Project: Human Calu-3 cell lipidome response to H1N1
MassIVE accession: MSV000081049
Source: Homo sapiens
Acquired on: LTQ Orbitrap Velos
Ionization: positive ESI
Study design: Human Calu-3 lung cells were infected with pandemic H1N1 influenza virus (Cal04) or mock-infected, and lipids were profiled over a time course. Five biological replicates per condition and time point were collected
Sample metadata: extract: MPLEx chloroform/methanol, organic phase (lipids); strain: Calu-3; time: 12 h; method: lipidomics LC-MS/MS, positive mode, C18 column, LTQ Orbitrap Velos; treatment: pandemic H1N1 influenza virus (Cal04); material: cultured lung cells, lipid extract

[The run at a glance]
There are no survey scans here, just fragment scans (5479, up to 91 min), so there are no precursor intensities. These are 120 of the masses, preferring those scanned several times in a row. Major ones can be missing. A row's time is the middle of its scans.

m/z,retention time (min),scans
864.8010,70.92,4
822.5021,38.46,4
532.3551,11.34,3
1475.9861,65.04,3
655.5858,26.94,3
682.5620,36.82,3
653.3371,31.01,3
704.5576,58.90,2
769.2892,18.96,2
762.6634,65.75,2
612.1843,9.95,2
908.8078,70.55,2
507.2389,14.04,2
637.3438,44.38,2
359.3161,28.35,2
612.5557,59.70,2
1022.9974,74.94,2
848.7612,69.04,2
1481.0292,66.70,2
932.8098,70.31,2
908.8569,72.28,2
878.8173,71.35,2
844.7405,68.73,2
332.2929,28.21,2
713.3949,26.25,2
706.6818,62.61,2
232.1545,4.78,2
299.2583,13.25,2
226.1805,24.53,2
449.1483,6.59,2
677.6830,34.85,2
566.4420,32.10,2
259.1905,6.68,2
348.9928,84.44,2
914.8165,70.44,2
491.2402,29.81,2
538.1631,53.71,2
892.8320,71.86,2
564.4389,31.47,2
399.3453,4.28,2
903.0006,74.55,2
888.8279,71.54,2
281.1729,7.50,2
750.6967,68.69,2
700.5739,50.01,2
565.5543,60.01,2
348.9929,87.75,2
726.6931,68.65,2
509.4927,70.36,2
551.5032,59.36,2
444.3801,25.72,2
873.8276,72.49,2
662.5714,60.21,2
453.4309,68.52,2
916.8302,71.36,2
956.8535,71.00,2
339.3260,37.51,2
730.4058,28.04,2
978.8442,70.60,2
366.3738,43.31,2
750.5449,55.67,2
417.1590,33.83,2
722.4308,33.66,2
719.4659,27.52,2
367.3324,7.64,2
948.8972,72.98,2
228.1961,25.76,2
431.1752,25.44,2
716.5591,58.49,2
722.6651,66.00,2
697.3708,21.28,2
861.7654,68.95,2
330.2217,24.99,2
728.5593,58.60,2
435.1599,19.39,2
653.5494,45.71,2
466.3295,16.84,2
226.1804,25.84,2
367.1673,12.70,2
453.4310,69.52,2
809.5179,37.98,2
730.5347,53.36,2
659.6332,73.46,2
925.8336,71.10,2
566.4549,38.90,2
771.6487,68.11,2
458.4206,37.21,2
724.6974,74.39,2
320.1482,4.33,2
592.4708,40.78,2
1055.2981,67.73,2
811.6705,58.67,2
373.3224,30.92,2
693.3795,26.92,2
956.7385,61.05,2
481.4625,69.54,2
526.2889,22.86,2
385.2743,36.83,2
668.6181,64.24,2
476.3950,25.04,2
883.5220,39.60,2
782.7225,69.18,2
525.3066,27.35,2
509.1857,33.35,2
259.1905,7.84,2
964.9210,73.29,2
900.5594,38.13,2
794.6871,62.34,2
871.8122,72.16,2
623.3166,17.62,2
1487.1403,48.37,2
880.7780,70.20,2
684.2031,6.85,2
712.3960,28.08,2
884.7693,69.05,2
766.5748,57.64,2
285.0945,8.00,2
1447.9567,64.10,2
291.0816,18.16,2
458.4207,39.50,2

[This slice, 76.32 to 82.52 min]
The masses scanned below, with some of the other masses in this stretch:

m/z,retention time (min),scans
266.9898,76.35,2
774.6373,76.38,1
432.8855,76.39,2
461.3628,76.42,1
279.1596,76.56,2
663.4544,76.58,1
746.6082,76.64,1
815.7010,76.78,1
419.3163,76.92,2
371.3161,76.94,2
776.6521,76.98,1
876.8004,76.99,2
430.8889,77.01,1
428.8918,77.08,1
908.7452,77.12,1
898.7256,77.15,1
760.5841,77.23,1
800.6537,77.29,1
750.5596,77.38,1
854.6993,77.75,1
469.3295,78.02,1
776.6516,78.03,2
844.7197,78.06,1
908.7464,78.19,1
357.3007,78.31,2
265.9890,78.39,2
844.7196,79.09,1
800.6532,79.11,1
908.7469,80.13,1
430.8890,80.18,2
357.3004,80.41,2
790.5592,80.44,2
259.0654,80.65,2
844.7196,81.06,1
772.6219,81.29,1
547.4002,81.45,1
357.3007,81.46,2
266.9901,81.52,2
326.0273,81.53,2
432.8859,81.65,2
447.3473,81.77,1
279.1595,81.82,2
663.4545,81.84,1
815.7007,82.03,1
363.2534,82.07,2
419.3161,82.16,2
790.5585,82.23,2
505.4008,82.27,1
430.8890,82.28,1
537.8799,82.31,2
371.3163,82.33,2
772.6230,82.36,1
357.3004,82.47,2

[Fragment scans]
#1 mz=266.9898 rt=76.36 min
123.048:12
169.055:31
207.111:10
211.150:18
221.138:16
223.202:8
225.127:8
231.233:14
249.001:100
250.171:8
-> Likely inorganic or metal-containing ion. This scan alone may not settle the call.

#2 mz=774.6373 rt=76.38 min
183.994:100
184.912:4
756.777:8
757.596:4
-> Tentative composition C44H89NO7P+.

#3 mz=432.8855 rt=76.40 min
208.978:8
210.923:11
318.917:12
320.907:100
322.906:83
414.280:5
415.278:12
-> Likely inorganic or metal-containing ion.

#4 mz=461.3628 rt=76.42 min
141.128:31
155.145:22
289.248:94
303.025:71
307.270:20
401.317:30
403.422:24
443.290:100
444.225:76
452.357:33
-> Tentative composition C29H49O4+. Much of the strong signal is not assigned to this ion.

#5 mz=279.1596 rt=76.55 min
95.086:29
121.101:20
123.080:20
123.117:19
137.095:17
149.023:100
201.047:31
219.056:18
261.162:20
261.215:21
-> Likely formula C16H22O4 ([M+H]+, ion C16H23O4+).
Peak assignments:
  m/z 149.023 C8H5O3+
  m/z 137.095 C9H13O+
  m/z 123.117 C9H15+
  m/z 123.080 C8H11O+
  m/z 121.101 C9H13+
  m/z 95.086 C7H11+

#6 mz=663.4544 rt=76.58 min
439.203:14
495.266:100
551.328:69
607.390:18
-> Likely Tris(2,4-di-tert-butylphenyl)phosphate, CC(C)(C)c1ccc(OP(=O)(Oc2ccc(C(C)(C)C)cc2C(C)(C)C)Oc2ccc(C(C)(C)C)cc2C(C)(C)C)c(C(C)(C)C)c1 (C42H63O4P, [M+H]+).
Possible structures for C42H63O4P [M+H]+ (probability):
  Tris(2,4-di-tert-butylphenyl)phosphate, CC(C)(C)c1ccc(OP(=O)(Oc2ccc(C(C)(C)C)cc2C(C)(C)C)Oc2ccc(C(C)(C)C)cc2C(C)(C)C)c(C(C)(C)C)c1: 80%
  tris(3,5-ditert-butylphenyl) phosphate, CC(C)(C)c1cc(OP(=O)(Oc2cc(C(C)(C)C)cc(C(C)(C)C)c2)Oc2cc(C(C)(C)C)cc(C(C)(C)C)c2)cc(C(C)(C)C)c1: 4%
  something else: 16%
Peak assignments:
  m/z 607.390 C38H56O4P+
  m/z 551.328 C34H48O4P+
  m/z 495.266 C30H40O4P+
  m/z 439.203 C26H32O4P+

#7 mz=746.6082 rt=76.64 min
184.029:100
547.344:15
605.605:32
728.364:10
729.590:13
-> Tentative composition C42H85NO7P+. This scan alone may not settle the call.
Peak assignments:
  m/z 184.029 C8H9O3P+•

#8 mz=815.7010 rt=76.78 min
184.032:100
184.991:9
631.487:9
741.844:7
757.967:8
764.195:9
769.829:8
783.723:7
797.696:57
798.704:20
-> A weak lead: SM 42:1;O2, C47H95N2O6P, [M+H]+. This scan alone may not settle the call.

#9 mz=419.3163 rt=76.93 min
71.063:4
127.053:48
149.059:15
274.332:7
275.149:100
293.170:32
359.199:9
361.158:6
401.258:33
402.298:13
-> Composition C26H43O4+; not identified further. This scan alone may not settle the call. Much of the strong signal is not assigned to this ion.

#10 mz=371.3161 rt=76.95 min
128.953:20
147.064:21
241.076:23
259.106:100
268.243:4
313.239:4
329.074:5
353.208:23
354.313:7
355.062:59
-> Composition C22H43O4+; not identified further. This scan alone may not settle the call. Much of the strong signal is not assigned to this ion.

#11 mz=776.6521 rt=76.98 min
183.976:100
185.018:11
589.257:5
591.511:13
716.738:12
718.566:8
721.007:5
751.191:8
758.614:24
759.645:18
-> Tentative composition C44H91NO7P+. This scan alone may not settle the call.
Peak assignments:
  m/z 591.511 C34H72O5P+

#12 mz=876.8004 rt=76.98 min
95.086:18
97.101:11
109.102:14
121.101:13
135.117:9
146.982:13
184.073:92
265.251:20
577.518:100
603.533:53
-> triacylglycerol; TG 52:2; C55H102O6; [M+NH4]+. Sum composition; the individual chains are not resolved.
Peak assignments:
  m/z 603.533 C39H71O4+
  m/z 577.518 C37H69O4+
  m/z 265.251 C18H33O+
  m/z 135.117 C10H15+
  m/z 121.101 C9H13+
  m/z 109.102 C8H13+
  m/z 97.101 C7H13+
  m/z 95.086 C7H11+

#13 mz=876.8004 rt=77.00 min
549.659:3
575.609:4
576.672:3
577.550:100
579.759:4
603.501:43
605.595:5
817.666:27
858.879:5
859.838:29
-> Tentative composition C55H106NO6+.

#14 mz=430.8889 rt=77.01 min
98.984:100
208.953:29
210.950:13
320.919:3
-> Likely inorganic or metal-containing ion.

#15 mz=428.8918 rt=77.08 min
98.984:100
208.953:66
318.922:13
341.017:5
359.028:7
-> Likely Tris(1,3-dichloro-2-propyl) phosphate, O=P(OC(CCl)CCl)(OC(CCl)CCl)OC(CCl)CCl or a close isomer (C9H15Cl6O4P, [M+H]+). Class: Organic phosphoric acids and derivatives.
Possible structures for C9H15Cl6O4P [M+H]+ (probability):
  Tris(1,3-dichloro-2-propyl) phosphate, O=P(OC(CCl)CCl)(OC(CCl)CCl)OC(CCl)CCl: 40%
  something else: 60%
Peak assignments:
  m/z 208.953 C3H8Cl2O4P+

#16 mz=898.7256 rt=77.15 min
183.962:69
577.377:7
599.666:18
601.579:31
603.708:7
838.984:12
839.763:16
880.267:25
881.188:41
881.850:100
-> Tentative composition C52H101NO8P+. This scan alone may not settle the call.

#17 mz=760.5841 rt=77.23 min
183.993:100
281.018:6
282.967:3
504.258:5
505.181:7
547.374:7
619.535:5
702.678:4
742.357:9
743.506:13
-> Tentative composition C42H83NO8P+. This scan alone may not settle the call.

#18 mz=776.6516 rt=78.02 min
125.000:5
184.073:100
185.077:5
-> Lipid: PC O-36:0 (C44H90NO7P, [M+H]+).
Peak assignments:
  m/z 184.073 C5H15NO4P+
  m/z 125.000 C2H6O4P+

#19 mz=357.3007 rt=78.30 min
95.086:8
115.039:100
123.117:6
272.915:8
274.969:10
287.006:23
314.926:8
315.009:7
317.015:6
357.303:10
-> Likely formula C21H40O4 ([M+H]+, ion C21H41O4+).
Peak assignments:
  m/z 357.303 precursor
  m/z 123.117 C9H15+
  m/z 115.039 C5H7O3+
  m/z 95.086 C7H11+

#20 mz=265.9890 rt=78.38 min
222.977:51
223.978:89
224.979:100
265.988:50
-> Likely inorganic or metal-containing ion.

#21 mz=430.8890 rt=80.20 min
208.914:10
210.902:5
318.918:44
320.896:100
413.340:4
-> Tentative composition C9H16Cl6O4P+. What was isolated is the M+2 isotope of that ion.

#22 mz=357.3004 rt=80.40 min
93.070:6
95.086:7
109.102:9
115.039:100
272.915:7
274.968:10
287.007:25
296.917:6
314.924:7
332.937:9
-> Likely formula C21H40O4 ([M+H]+, ion C21H41O4+). Class: Fatty Acyls.
Peak assignments:
  m/z 115.039 C5H7O3+
  m/z 109.102 C8H13+
  m/z 95.086 C7H11+
  m/z 93.070 C7H9+

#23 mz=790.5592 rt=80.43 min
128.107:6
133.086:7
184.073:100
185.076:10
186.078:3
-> Likely formula C42H80NO10P ([M+H]+, ion C42H81NO10P+). Class: Glycerophospholipids.
Peak assignments:
  m/z 184.073 C5H15NO4P+
  m/z 128.107 C7H14NO+

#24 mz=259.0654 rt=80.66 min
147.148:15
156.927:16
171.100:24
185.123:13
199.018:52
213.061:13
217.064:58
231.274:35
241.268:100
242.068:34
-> Precursor loses CH2O2 to 213.061.

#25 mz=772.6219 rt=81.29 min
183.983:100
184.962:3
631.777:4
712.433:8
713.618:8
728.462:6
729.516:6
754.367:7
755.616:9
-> Tentative composition C44H87NO7P+. Much of the strong signal is not assigned to this ion.

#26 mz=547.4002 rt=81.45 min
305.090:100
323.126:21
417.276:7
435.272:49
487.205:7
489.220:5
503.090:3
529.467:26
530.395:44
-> Tentative composition C33H55O6+. This scan alone may not settle the call. Much of the strong signal is not assigned to this ion.

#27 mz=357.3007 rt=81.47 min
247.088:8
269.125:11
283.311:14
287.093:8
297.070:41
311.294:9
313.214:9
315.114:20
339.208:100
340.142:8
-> Tentative composition C21H41O4+. This scan alone may not settle the call.

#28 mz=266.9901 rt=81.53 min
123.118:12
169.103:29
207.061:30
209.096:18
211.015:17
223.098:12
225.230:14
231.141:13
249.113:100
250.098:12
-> Likely inorganic or metal-containing ion. This scan alone may not settle the call.

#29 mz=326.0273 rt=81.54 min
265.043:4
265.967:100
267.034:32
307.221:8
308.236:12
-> Likely inorganic or metal-containing ion. This scan alone may not settle the call.

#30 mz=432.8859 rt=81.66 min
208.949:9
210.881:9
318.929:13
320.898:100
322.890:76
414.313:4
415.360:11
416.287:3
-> Likely inorganic or metal-containing ion.

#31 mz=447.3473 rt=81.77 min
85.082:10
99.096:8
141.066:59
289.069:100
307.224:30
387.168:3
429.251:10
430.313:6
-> Tentative composition C28H47O4+. This scan alone may not settle the call. Much of the strong signal is not assigned to this ion.

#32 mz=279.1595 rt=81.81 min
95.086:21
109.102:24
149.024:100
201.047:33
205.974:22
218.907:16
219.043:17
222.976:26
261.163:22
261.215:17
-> Likely formula C16H22O4 ([M+H]+, ion C16H23O4+). Class: Benzene and substituted derivatives.
Possible structures for C16H22O4 [M+H]+ (probability):
  Dibutyl phthalate, CCCCOC(=O)c1ccccc1C(=O)OCCCC: 7%
  Octyl hydrogen phthalate, CCCCCCCCOC(=O)c1ccccc1C(=O)O: 3%
  something else: 90%
Peak assignments:
  m/z 149.024 C8H5O3+
  m/z 109.102 C8H13+
  m/z 95.086 C7H11+

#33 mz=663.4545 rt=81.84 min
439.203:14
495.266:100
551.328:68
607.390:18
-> Likely Tris(2,4-di-tert-butylphenyl)phosphate, CC(C)(C)c1ccc(OP(=O)(Oc2ccc(C(C)(C)C)cc2C(C)(C)C)Oc2ccc(C(C)(C)C)cc2C(C)(C)C)c(C(C)(C)C)c1 (C42H63O4P, [M+H]+).
Possible structures for C42H63O4P [M+H]+ (probability):
  Tris(2,4-di-tert-butylphenyl)phosphate, CC(C)(C)c1ccc(OP(=O)(Oc2ccc(C(C)(C)C)cc2C(C)(C)C)Oc2ccc(C(C)(C)C)cc2C(C)(C)C)c(C(C)(C)C)c1: 80%
  tris(3,5-ditert-butylphenyl) phosphate, CC(C)(C)c1cc(OP(=O)(Oc2cc(C(C)(C)C)cc(C(C)(C)C)c2)Oc2cc(C(C)(C)C)cc(C(C)(C)C)c2)cc(C(C)(C)C)c1: 4%
  something else: 16%
Peak assignments:
  m/z 607.390 C38H56O4P+
  m/z 551.328 C34H48O4P+
  m/z 495.266 C30H40O4P+
  m/z 439.203 C26H32O4P+

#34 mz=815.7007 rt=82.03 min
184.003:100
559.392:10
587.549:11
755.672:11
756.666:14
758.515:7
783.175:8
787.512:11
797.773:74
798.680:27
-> Tentative composition C47H96N2O6P+. This scan alone may not settle the call.

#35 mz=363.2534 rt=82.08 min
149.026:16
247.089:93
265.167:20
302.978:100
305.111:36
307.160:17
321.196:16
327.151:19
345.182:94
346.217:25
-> Tentative composition C22H35O4+. This scan alone may not settle the call. Much of the strong signal is not assigned to this ion.

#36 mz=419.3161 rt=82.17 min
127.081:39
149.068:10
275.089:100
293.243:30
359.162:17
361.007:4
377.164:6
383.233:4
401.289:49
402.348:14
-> Tentative composition C26H43O4+. This scan alone may not settle the call. Much of the strong signal is not assigned to this ion.

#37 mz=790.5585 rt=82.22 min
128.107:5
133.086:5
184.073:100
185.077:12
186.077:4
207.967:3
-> Likely formula C42H80NO10P ([M+H]+, ion C42H81NO10P+).
Peak assignments:
  m/z 184.073 C5H15NO4P+
  m/z 128.107 C7H14NO+

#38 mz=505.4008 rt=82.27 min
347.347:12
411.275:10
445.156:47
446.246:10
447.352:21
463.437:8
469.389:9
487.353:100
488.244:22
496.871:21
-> Tentative composition C30H53N2O4+. This scan alone may not settle the call. Much of the strong signal is not assigned to this ion.

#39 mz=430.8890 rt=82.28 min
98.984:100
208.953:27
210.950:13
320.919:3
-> Likely inorganic or metal-containing ion.

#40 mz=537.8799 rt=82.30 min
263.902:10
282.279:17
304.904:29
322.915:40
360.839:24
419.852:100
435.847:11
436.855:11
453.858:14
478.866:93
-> Likely inorganic or metal-containing ion.

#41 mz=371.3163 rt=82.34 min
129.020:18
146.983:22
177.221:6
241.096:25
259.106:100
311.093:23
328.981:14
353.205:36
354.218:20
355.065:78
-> Composition C22H43O4+; not identified further. This scan alone may not settle the call. Much of the strong signal is not assigned to this ion.

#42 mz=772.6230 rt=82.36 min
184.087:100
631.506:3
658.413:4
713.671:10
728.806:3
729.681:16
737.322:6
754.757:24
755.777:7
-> A weak lead: PC 36:0, C44H88NO8P, [M+H-H2O]+.
Peak assignments:
  m/z 184.087 C13H12O+•

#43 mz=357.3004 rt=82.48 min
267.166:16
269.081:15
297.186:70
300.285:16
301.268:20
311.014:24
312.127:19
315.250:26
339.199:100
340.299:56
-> Tentative composition C21H41O4+. This scan alone may not settle the call.

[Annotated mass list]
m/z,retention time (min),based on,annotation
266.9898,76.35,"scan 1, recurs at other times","probably an inorganic or metal-containing ion (perhaps background, or a peak's tail)"
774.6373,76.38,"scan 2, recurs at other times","tentatively C44H89NO7P+ (perhaps background, or a peak's tail)"
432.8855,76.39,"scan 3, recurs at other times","probably an inorganic or metal-containing ion (perhaps background, or a peak's tail)"
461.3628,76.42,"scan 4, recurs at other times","tentatively C29H49O4+ (the spectrum may be mixed) (perhaps background, or a peak's tail)"
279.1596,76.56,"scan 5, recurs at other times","probably C16H22O4 [M+H]+ (perhaps background, or a peak's tail)"
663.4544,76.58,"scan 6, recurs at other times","likely Tris(2,4-di-tert-butylphenyl)phosphate, C42H63O4P [M+H]+, usually a lab contaminant (perhaps background, or a peak's tail)"
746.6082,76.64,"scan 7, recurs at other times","tentatively C42H85NO7P+ (perhaps background, or a peak's tail)"
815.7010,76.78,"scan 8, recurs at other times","tentatively SM 42:1;O2, C47H95N2O6P [M+H]+ (perhaps background, or a peak's tail)"
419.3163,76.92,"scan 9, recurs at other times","probably C26H43O4+ (the spectrum may be mixed) (perhaps background, or a peak's tail)"
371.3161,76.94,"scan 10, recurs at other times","probably C22H43O4+ (the spectrum may be mixed) (perhaps background, or a peak's tail)"
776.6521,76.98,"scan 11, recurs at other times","tentatively C44H91NO7P+ (perhaps background, or a peak's tail)"
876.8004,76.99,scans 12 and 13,"TG 52:2, C55H102O6 [M+NH4]+"
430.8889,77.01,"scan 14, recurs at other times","probably an inorganic or metal-containing ion (perhaps background, or a peak's tail)"
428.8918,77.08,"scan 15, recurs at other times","likely Tris(1,3-dichloro-2-propyl) phosphate or an isomer, C9H15Cl6O4P [M+H]+, usually a lab contaminant (perhaps background, or a peak's tail)"
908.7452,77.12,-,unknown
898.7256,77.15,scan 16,tentatively C52H101NO8P+
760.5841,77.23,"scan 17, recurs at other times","tentatively C42H83NO8P+ (perhaps background, or a peak's tail)"
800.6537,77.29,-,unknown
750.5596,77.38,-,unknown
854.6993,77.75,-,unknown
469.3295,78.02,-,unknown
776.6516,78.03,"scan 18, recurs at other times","PC O-36:0, C44H90NO7P [M+H]+ (perhaps background, or a peak's tail)"
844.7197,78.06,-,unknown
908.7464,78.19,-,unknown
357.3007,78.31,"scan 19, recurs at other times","probably C21H40O4 [M+H]+ (perhaps background, or a peak's tail)"
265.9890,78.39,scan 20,probably an inorganic or metal-containing ion
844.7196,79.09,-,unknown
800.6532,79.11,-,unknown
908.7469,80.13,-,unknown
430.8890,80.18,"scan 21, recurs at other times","perhaps an isotope peak of C9H16Cl6O4P+ (perhaps background, or a peak's tail)"
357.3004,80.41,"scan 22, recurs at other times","probably C21H40O4 [M+H]+ (perhaps background, or a peak's tail)"
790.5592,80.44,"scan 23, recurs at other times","probably C42H80NO10P [M+H]+ (perhaps background, or a peak's tail)"
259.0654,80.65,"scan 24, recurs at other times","unknown (perhaps background, or a peak's tail)"
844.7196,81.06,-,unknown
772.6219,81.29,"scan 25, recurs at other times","tentatively C44H87NO7P+ (the spectrum may be mixed) (perhaps background, or a peak's tail)"
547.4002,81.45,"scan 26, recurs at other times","tentatively C33H55O6+ (the spectrum may be mixed) (perhaps background, or a peak's tail)"
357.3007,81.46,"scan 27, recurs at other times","tentatively C21H41O4+ (perhaps background, or a peak's tail)"
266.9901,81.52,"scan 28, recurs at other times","probably an inorganic or metal-containing ion (perhaps background, or a peak's tail)"
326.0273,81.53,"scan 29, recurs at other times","probably an inorganic or metal-containing ion (perhaps background, or a peak's tail)"
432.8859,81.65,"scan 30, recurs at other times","probably an inorganic or metal-containing ion (perhaps background, or a peak's tail)"
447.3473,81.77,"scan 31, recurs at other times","tentatively C28H47O4+ (the spectrum may be mixed) (perhaps background, or a peak's tail)"
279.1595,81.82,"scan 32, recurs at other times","probably C16H22O4 [M+H]+ (perhaps background, or a peak's tail)"
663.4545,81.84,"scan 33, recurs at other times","likely Tris(2,4-di-tert-butylphenyl)phosphate, C42H63O4P [M+H]+, usually a lab contaminant (perhaps background, or a peak's tail)"
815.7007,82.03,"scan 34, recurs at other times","tentatively C47H96N2O6P+ (perhaps background, or a peak's tail)"
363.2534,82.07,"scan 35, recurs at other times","tentatively C22H35O4+ (the spectrum may be mixed) (perhaps background, or a peak's tail)"
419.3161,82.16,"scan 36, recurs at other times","tentatively C26H43O4+ (the spectrum may be mixed) (perhaps background, or a peak's tail)"
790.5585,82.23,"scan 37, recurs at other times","probably C42H80NO10P [M+H]+ (perhaps background, or a peak's tail)"
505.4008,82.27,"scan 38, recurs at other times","tentatively C30H53N2O4+ (the spectrum may be mixed) (perhaps background, or a peak's tail)"
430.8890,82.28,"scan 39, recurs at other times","probably an inorganic or metal-containing ion (perhaps background, or a peak's tail)"
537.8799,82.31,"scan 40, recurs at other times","probably an inorganic or metal-containing ion (perhaps background, or a peak's tail)"
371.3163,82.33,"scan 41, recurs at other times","probably C22H43O4+ (the spectrum may be mixed) (perhaps background, or a peak's tail)"
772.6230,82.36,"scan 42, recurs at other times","tentatively PC 36:0, C44H88NO8P [M+H-H2O]+ (perhaps background, or a peak's tail)"
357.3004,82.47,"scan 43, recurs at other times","tentatively C21H41O4+ (perhaps background, or a peak's tail)"